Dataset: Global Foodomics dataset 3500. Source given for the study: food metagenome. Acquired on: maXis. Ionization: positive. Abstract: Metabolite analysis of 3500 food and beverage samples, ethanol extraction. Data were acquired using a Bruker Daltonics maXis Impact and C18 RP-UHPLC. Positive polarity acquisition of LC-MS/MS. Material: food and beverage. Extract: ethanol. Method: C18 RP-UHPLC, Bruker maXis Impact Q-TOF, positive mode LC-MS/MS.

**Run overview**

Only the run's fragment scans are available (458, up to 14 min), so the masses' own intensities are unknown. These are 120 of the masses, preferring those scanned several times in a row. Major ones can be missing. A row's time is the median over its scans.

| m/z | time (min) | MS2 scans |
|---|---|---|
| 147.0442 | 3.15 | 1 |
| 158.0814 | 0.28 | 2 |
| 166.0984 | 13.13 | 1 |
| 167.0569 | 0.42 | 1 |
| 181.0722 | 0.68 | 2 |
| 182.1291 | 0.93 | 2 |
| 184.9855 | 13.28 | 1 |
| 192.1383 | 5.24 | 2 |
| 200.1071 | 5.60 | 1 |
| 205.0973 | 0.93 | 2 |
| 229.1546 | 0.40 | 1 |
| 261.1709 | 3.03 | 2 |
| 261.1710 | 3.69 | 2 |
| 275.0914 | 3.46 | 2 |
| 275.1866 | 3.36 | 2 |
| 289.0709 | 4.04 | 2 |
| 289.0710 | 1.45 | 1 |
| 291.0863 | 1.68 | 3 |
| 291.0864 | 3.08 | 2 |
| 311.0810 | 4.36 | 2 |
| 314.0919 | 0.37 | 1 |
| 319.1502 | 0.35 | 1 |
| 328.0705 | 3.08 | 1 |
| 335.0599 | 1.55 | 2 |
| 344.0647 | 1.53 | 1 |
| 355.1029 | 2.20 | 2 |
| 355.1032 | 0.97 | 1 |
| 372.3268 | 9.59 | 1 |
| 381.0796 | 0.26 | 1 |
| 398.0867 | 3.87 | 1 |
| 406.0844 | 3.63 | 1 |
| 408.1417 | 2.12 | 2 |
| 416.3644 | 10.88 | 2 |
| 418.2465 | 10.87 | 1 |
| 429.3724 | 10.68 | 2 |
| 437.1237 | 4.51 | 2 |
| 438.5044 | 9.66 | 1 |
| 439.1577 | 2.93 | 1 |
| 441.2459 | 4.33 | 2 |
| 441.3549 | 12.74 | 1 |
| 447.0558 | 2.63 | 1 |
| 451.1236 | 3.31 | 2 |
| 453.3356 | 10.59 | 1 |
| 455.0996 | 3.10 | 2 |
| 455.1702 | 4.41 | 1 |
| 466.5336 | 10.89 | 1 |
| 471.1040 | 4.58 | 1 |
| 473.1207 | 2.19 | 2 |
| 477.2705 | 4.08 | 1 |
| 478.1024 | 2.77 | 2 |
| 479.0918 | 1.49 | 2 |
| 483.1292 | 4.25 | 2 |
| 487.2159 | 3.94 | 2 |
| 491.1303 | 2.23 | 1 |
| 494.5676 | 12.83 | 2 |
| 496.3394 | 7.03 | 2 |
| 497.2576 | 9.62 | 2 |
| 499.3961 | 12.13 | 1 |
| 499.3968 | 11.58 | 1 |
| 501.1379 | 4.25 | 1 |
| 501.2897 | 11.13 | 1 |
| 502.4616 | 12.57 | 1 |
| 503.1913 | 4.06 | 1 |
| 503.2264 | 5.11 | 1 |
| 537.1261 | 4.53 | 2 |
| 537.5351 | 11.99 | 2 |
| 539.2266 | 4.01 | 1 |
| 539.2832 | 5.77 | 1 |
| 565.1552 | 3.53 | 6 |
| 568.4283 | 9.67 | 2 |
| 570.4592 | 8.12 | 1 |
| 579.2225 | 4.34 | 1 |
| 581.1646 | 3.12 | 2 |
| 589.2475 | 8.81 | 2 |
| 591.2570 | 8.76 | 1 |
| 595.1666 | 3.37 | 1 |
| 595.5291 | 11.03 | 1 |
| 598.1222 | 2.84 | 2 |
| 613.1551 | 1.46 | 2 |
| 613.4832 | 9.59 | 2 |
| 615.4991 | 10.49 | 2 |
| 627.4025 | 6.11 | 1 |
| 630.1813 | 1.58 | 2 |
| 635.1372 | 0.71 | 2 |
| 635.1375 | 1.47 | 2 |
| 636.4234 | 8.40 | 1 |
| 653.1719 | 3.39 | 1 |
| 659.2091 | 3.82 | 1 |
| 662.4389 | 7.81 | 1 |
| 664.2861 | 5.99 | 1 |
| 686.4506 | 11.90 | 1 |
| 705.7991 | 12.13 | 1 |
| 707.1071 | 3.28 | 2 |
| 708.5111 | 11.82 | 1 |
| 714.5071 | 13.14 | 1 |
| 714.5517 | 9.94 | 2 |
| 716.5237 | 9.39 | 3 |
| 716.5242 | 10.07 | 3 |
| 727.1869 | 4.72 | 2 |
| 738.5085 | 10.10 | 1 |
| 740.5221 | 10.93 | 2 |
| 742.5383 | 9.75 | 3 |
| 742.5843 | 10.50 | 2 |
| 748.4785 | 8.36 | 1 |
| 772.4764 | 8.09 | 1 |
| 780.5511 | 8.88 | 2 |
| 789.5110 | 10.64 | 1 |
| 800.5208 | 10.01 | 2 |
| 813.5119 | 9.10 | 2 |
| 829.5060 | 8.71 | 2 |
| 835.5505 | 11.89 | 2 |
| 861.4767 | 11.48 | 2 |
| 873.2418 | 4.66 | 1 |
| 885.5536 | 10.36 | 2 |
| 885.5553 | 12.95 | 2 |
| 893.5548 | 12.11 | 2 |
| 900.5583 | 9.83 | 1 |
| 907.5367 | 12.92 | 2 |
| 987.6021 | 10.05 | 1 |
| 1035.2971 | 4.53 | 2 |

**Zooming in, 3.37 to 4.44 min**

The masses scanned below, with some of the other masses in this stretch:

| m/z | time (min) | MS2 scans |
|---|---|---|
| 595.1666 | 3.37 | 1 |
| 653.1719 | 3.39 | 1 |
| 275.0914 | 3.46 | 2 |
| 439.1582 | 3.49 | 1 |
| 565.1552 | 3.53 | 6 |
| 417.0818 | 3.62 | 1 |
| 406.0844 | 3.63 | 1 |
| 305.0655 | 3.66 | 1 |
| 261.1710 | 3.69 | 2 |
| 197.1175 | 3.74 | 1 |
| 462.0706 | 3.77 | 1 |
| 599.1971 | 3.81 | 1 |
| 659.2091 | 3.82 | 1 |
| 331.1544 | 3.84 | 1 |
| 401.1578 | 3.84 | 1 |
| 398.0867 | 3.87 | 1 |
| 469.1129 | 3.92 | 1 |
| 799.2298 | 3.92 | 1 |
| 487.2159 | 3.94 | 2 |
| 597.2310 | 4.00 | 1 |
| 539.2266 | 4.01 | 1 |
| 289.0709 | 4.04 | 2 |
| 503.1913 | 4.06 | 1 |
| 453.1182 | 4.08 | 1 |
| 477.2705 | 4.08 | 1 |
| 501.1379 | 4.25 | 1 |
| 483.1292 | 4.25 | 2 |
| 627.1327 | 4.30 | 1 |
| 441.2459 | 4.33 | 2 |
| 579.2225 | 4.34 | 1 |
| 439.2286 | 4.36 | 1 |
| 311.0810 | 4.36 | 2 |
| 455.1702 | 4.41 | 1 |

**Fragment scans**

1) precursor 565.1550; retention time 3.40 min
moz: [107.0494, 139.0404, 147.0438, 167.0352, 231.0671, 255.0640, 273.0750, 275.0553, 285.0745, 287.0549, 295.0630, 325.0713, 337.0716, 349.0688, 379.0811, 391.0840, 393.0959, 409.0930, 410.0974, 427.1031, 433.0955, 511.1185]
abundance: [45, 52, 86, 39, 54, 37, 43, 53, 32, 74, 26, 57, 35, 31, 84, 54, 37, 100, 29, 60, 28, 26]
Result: The ion is C26H29O14+.

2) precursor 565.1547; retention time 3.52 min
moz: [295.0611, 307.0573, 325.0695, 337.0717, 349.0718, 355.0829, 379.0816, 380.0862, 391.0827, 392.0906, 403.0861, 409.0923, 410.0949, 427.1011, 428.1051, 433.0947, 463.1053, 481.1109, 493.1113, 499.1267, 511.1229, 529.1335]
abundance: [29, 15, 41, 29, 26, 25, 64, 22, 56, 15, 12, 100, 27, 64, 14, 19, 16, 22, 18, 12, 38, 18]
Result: The ion is C26H29O14+. This scan alone may not settle the call.

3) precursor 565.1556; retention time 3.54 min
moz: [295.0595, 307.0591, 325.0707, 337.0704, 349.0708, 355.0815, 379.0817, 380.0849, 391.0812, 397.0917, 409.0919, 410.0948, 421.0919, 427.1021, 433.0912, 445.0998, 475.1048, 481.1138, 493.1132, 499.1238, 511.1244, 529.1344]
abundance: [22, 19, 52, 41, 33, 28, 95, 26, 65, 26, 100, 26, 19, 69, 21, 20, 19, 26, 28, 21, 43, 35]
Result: The ion is C26H29O14+. (p = 1.00). Class: Flavonoids.
Peaks:
295.0595 C17H11O5+
325.0707 C18H13O6+
337.0704 C19H13O6+
355.0815 C19H15O7+
397.0917 C21H17O8+
421.0919 C23H17O8+
427.1021 C22H19O9+
433.0912 C24H17O8+
445.0998 C18H21O13+
481.1138 C25H21O10+
493.1132 C26H21O10+
499.1238 C25H23O11+
511.1244 C26H23O11+ loss of 3 H2O
529.1344 C26H25O12+ loss of 2 H2O

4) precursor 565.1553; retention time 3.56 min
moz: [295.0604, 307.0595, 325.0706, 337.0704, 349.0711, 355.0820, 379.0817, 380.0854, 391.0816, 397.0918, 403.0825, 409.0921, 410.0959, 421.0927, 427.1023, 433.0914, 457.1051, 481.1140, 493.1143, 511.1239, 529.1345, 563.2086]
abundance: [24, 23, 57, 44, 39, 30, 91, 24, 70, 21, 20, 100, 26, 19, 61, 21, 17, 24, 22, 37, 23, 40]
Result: The ion is C26H29O14+.

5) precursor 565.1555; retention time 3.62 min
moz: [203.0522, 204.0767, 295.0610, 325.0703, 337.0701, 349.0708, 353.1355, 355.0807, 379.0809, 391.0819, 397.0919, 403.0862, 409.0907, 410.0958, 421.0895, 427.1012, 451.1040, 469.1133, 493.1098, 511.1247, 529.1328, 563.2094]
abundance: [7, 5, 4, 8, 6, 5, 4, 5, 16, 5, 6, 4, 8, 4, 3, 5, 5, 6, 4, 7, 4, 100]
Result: The ion is C26H29O14+. This scan alone may not settle the call. Some main peaks are unassigned, so the spectrum may be mixed.

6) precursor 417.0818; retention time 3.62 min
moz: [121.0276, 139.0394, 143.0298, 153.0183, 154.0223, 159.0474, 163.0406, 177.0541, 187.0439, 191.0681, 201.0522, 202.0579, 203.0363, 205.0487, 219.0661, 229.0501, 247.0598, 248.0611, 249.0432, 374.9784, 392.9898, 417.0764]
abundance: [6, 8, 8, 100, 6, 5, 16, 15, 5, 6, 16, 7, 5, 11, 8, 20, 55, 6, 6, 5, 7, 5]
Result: Ion formula probably C20H17O10+. This scan alone may not settle the call. (p = 0.78).
Peaks:
121.0276 C7H5O2+
139.0394 C7H7O3+
153.0183 C7H5O4+
177.0541 C10H9O3+
219.0661 C12H11O4+
229.0501 C13H9O4+
247.0598 C13H11O5+

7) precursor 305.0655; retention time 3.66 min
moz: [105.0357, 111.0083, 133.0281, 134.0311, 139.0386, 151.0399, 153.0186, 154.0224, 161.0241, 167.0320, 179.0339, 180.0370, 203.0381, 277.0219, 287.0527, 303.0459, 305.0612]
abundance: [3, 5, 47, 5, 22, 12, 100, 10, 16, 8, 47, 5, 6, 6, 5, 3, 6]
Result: C15H13O7+; most likely C15H12O7 as [M+H]+. No structure assigned. (p = 0.98).
Possible structures for C15H12O7 [M+H]+ (probability):
0.12 O=C(C=Cc1cc(O)c(O)c(O)c1)c1c(O)cc(O)cc1O
0.88 none of these
Peaks:
111.0083 C5H3O3+
133.0281 C8H5O2+
139.0386 C7H7O3+
151.0399 C8H7O3+
153.0186 C7H5O4+
161.0241 C9H5O3+
179.0339 C9H7O4+

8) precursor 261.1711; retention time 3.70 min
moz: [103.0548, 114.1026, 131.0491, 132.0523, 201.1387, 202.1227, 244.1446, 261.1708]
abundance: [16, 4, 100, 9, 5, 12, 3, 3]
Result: C14H21N4O+; most likely C14H20N4O as [M+H]+. No structure assigned. (p = 0.98). Class: Cinnamic acids and derivatives.
Possible structures for C14H20N4O [M+H]+ (probability):
0.23 N-[4-(diaminomethylideneamino)butyl]-3-phenylprop-2-enamide, N=C(N)NCCCCNC(=O)C=Cc1ccccc1 (in silico)
0.77 none of these
Peaks:
103.0548 C8H7+
114.1026 C5H12N3+
131.0491 C9H7O+
201.1387 C13H17N2+ loss of CH4N2O
202.1227 C13H16NO+ loss of CH5N3
261.1708 C14H21N4O+ (precursor)

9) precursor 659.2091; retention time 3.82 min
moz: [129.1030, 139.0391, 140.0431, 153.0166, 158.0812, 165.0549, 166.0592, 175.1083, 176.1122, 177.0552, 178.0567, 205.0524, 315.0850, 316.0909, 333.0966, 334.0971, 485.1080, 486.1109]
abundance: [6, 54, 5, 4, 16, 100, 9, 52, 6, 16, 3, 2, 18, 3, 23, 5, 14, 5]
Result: Ion formula probably C31H35N2O14+. (p = 0.74).
Peaks:
129.1030 C6H13N2O+
139.0391 C7H7O3+
158.0812 C7H12NO3+
165.0549 C9H9O3+
175.1083 C7H15N2O3+
177.0552 C10H9O3+
333.0966 C17H17O7+
485.1080 C24H21O11+

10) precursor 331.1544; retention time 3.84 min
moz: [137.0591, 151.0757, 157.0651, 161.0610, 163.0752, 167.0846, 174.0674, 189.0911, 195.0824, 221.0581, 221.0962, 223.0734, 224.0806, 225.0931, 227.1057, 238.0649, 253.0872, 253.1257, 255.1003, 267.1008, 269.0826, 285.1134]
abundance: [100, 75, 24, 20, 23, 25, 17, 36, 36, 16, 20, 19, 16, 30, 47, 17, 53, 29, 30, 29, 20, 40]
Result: C19H23O5+; most likely C19H22O5 as [M+H]+. No structure assigned. (p = 0.97).
Peaks:
137.0591 C8H9O2+
151.0757 C9H11O2+
157.0651 C11H9O+
163.0752 C10H11O2+
174.0674 C11H10O2+•
189.0911 C12H13O2+
221.0962 C16H13O+
253.0872 C16H13O3+
285.1134 C17H17O4+ loss of C2H6O

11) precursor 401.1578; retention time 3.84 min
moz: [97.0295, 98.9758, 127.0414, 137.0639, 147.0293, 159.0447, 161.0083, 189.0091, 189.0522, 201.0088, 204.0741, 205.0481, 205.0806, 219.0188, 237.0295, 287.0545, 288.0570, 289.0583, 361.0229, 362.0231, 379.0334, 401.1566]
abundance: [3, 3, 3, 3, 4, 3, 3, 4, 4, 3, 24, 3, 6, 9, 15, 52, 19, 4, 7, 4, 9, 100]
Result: Ion formula probably C20H26NaO7+. This ion alone may not settle the call.

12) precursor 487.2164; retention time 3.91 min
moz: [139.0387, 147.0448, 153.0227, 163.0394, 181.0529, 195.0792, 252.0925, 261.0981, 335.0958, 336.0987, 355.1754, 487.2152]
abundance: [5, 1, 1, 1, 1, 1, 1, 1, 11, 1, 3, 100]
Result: C21H36NaO11+; most likely C21H36O11 as [M+Na]+. No structure assigned. (p = 0.97).
Peaks:
139.0387 C7H7O3+
147.0448 C9H7O2+
163.0394 C9H7O3+
261.0981 C11H17O7+
335.0958 C11H20NaO10+
355.1754 C18H27O7+
487.2152 C21H36NaO11+ (precursor)

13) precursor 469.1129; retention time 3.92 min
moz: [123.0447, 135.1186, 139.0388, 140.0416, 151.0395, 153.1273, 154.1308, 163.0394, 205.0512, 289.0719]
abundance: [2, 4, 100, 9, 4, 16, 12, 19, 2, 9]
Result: [M+H]+ of C24H20O10; best candidate, uncertain: Epigallocatechin 3-O-caffeate, O=C(C=Cc1ccc(O)c(O)c1)OC1Cc2c(O)cc(O)cc2OC1c1cc(O)c(O)c(O)c1. (p = 0.52). Class: Flavonoids.
Possible structures for C24H20O10 [M+H]+ (probability):
0.52 Epigallocatechin 3-O-caffeate, O=C(C=Cc1ccc(O)c(O)c1)OC1Cc2c(O)cc(O)cc2OC1c1cc(O)c(O)c(O)c1
0.48 none of these
Peaks:
139.0388 C7H7O3+
163.0394 C9H7O3+
289.0719 C15H13O6+

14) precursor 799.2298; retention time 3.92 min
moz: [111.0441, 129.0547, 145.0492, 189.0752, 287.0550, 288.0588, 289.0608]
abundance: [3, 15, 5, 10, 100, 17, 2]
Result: Tentatively CC(=O)OC1C(C)OC(OCC2OC(Oc3c(-c4ccc(O)cc4)oc4cc(O)cc(O)c4c3=O)C(O)C(O)C2O)C(O)C1OC1OC(CO)C(O)C(O)C1O or a related isomer (C35H42O21, [M+H]+). (p = 0.52). Class: Flavonoids.
Peaks:
129.0547 C6H9O3+
145.0492 C6H9O4+
189.0752 C8H13O5+
287.0550 C15H11O6+

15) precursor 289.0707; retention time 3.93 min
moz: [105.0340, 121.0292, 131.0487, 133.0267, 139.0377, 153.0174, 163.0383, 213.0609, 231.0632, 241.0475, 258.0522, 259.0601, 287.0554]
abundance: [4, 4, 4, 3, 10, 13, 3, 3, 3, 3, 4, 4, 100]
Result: Reads as calcium adduct ion (CaC9H17N2O6+). (p = 0.69)

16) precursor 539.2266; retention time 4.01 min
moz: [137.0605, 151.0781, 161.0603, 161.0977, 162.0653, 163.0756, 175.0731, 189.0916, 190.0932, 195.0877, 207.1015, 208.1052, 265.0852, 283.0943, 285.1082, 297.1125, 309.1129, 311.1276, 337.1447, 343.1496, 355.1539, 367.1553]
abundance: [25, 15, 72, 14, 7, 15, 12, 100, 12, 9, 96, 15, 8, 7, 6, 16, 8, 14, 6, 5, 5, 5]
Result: Ion formula probably C30H35O9+. (p = 0.85).
Possible structures for C30H34O9 [M+H]+ (probability):
0.10 COc1cc(C2Oc3c(OC)cc(C4Oc5c(OC)cc(CCCO)cc5C4CO)cc3C2CO)ccc1O
0.10 COc1cc(C(Oc2ccc(C=CCO)cc2OC)C(CO)Oc2ccc(C=CCO)cc2OC)ccc1O
0.80 none of these
Peaks:
137.0605 C8H9O2+
161.0603 C10H9O2+
163.0756 C10H11O2+
189.0916 C12H13O2+
207.1015 C12H15O3+
297.1125 C18H17O4+
309.1129 C19H17O4+
311.1276 C19H19O4+
337.1447 C21H21O4+
343.1496 C27H19+
355.1539 C21H23O5+
367.1553 C22H23O5+

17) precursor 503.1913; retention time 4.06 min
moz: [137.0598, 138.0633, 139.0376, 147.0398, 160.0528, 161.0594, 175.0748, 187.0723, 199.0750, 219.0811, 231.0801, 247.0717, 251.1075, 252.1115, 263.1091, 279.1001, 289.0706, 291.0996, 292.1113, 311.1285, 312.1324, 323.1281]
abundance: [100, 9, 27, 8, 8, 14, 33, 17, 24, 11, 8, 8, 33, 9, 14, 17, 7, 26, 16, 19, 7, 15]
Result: Tentatively Dehydrodiconiferyl alcohol 4-O-beta-D-glucopyranoside, COc1cc(C2Oc3c(OC)cc(C=CCO)cc3C2CO)ccc1OC1OC(CO)C(O)C(O)C1O or a related isomer (C26H32O11, [M+H-H2O]+). (p = 0.62). Class: 2-arylbenzofuran flavonoids.
Peaks:
137.0598 C8H9O2+
161.0594 C10H9O2+
175.0748 C11H11O2+
199.0750 C13H11O2+
219.0811 C16H11O+
231.0801 C17H11O+
251.1075 C17H15O2+
289.0706 C15H13O6+
311.1285 C19H19O4+
323.1281 C20H19O4+

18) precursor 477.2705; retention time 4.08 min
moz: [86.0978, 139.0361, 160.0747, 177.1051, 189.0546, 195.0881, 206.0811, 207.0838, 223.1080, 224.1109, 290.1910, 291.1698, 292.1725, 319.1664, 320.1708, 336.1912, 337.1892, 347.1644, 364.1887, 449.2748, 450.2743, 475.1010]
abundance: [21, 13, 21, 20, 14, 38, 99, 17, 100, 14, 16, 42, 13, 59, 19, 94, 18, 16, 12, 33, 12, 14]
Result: C24H37N4O6+; most likely C24H36N4O6 as [M+H]+. No structure assigned. (p = 0.96). Class: Carboxylic acids and derivatives.
Peaks:
160.0747 C8H8N4+•
189.0546 C11H9O3+
195.0881 C8H11N4O2+
206.0811 C11H12NO3+
223.1080 C11H15N2O3+
290.1910 C21H24N+
291.1698 C16H23N2O3+
319.1664 C17H23N2O4+
336.1912 C17H26N3O4+
337.1892 C18H27NO5+•
449.2748 C23H37N4O5+ loss of CO

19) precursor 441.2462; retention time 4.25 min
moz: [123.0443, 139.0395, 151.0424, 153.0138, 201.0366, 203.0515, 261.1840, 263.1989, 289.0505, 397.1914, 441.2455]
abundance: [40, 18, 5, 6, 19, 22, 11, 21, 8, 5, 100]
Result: C21H38NaO8+; most likely C21H38O8 as [M+Na]+. No structure assigned. This scan alone may not settle the call. (p = 0.91).
Peaks:
123.0443 C7H7O2+
139.0395 C7H7O3+
201.0366 C6H10NaO6+
263.1989 C15H28NaO2+
441.2455 C21H38NaO8+ (precursor)

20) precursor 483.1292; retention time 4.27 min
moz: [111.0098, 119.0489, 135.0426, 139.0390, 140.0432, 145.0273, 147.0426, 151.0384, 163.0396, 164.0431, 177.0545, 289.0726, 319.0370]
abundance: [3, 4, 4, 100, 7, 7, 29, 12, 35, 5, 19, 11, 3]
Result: Tentatively Epigallocatechin-3-O-ferulate, COc1cc(C=CC(=O)OC2Cc3c(O)cc(O)cc3OC2c2cc(O)c(O)c(O)c2)ccc1O or a related isomer (C25H22O10, [M+H]+). (p = 0.52). Class: Flavonoids.
Possible structures for C25H22O10 [M+H]+ (probability):
0.36 Epigallocatechin-3-O-ferulate, COc1cc(C=CC(=O)OC2Cc3c(O)cc(O)cc3OC2c2cc(O)c(O)c(O)c2)ccc1O
0.64 none of these
Peaks:
119.0489 C8H7O+
139.0390 C7H7O3+
151.0384 C8H7O3+
163.0396 C9H7O3+
177.0545 C10H9O3+

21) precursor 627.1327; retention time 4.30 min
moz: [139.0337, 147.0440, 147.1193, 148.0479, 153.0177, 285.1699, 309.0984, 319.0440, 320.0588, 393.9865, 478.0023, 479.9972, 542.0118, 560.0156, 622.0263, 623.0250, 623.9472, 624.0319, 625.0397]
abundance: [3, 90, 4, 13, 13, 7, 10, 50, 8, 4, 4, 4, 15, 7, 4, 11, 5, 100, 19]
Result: C30H27O15+; most likely C30H26O15 as [M+H]+. No structure assigned. Some main peaks are unassigned, so the spectrum may be mixed.

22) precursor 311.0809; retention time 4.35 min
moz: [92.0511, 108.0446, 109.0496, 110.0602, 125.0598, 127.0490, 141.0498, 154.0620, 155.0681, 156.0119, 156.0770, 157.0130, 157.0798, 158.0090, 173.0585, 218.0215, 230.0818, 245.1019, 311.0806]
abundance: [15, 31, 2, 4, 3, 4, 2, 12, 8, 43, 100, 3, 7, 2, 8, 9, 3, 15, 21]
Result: Likely Sulfadimethoxine, COc1cc(NS(=O)(=O)c2ccc(N)cc2)nc(OC)n1 (C12H14N4O4S, [M+H]+). (p = 0.79). Class: Benzene and substituted derivatives.
Possible structures for C12H14N4O4S [M+H]+ (probability):
0.79 Sulfadimethoxine, COc1cc(NS(=O)(=O)c2ccc(N)cc2)nc(OC)n1
0.09 sulphamoprine, COc1cc(OC)nc(NS(=O)(=O)c2ccc(N)cc2)n1
0.05 Sulfadoxine, COc1ncnc(NS(=O)(=O)c2ccc(N)cc2)c1OC
0.07 none of these
Peaks:
108.0446 C6H6NO+
110.0602 C6H8NO+
154.0620 C6H8N3O2+ (*Nc1cc(OC)nc(OC)n1)
156.0119 C6H6NO2S+ (*S(=O)(=O)c1ccc(N)cc1)
156.0770 C6H10N3O2+ (*Nc1cc(OC)nc(OC)n1)
311.0806 C12H15N4O4S+ (precursor)

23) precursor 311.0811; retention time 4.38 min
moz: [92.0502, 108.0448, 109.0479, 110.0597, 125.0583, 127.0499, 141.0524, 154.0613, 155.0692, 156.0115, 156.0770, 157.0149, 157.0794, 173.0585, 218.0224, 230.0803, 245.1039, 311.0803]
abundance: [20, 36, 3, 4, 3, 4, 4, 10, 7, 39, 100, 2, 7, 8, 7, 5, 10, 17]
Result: Likely Sulfadimethoxine, COc1cc(NS(=O)(=O)c2ccc(N)cc2)nc(OC)n1 (C12H14N4O4S, [M+H]+). (p = 0.79). Class: Benzene and substituted derivatives.
Possible structures for C12H14N4O4S [M+H]+ (probability):
0.79 Sulfadimethoxine, COc1cc(NS(=O)(=O)c2ccc(N)cc2)nc(OC)n1
0.09 sulphamoprine, COc1cc(OC)nc(NS(=O)(=O)c2ccc(N)cc2)n1
0.05 Sulfadoxine, COc1ncnc(NS(=O)(=O)c2ccc(N)cc2)c1OC
0.07 none of these
Peaks:
92.0502 C6H6N+ (*c1ccc(N)cc1)
108.0448 C6H6NO+
154.0613 C6H8N3O2+ (*Nc1cc(OC)nc(OC)n1)
156.0115 C6H6NO2S+ (*S(=O)(=O)c1ccc(N)cc1)
156.0770 C6H10N3O2+ (*Nc1cc(OC)nc(OC)n1)
218.0224 C6H8N3O4S+ (*S(=O)(=O)Nc1cc(OC)nc(OC)n1)
245.1039 C12H13N4O2+ loss of H2O2S
311.0803 C12H15N4O4S+ (precursor)

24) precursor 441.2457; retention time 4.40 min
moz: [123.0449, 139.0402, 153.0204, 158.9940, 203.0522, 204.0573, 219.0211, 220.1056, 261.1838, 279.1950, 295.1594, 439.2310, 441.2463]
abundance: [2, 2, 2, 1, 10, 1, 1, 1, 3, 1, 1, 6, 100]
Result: C21H38NaO8+; most likely C21H38O8 as [M+Na]+. No structure assigned.

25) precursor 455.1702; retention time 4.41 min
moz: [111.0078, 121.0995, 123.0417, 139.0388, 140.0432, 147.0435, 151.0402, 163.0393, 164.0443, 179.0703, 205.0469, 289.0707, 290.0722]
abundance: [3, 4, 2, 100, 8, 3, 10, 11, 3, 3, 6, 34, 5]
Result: Ion formula probably C25H27O8+. (p = 0.76).
Peaks:
139.0388 C7H7O3+
163.0393 C9H7O3+
289.0707 C15H13O6+

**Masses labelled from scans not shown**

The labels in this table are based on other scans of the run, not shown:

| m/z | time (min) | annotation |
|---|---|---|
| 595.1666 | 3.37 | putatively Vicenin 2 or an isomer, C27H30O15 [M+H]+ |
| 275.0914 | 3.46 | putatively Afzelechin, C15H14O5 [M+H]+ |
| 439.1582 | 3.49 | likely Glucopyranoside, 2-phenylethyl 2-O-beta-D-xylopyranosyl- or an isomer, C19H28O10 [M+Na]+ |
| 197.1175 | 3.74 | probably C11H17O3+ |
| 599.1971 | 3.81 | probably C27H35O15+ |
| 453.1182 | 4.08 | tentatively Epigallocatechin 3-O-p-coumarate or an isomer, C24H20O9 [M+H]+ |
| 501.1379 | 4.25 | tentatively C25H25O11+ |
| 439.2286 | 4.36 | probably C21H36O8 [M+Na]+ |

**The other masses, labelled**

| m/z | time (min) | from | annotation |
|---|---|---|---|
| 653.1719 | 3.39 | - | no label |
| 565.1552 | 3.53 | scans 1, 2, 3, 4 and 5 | probably C26H29O14+ |
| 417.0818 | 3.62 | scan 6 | tentatively C20H17O10+ |
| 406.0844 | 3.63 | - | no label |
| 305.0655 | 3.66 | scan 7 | probably C15H12O7 [M+H]+ |
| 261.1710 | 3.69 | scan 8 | probably C14H20N4O [M+H]+ |
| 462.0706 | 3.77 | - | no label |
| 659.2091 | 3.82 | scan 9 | tentatively C31H35N2O14+ |
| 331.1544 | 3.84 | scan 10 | probably C19H22O5 [M+H]+ |
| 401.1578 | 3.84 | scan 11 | tentatively C20H26NaO7+ |
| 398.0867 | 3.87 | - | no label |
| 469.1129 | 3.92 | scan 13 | tentatively Epigallocatechin 3-O-caffeate, C24H20O10 [M+H]+ |
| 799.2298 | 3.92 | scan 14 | tentatively CC(=O)OC1C(C)OC(OCC2OC(Oc3c(-c4ccc(O)cc4)oc4cc(O)cc(O)c4c3=O)C(O)C(O)C2O)C(O)C1OC1OC(CO)C(O)C(O)C1O or an isomer, C35H42O21 [M+H]+ |
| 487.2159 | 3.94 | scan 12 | probably C21H36O11 [M+Na]+ |
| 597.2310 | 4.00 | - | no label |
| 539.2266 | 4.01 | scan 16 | tentatively C30H35O9+ |
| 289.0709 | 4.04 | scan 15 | probably a calcium adduct ion |
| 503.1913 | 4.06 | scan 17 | tentatively Dehydrodiconiferyl alcohol 4-O-beta-D-glucopyranoside or an isomer, C26H32O11 [M+H-H2O]+ |
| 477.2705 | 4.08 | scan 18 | probably C24H36N4O6 [M+H]+ |
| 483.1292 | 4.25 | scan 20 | tentatively Epigallocatechin-3-O-ferulate or an isomer, C25H22O10 [M+H]+ |
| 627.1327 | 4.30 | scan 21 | probably C30H26O15 [M+H]+ (the spectrum may be mixed) |
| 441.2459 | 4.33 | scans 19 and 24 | probably C21H38O8 [M+Na]+ |
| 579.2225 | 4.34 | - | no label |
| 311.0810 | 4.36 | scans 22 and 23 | likely Sulfadimethoxine, C12H14N4O4S [M+H]+, often an added standard |
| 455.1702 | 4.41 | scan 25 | tentatively C25H27O8+ |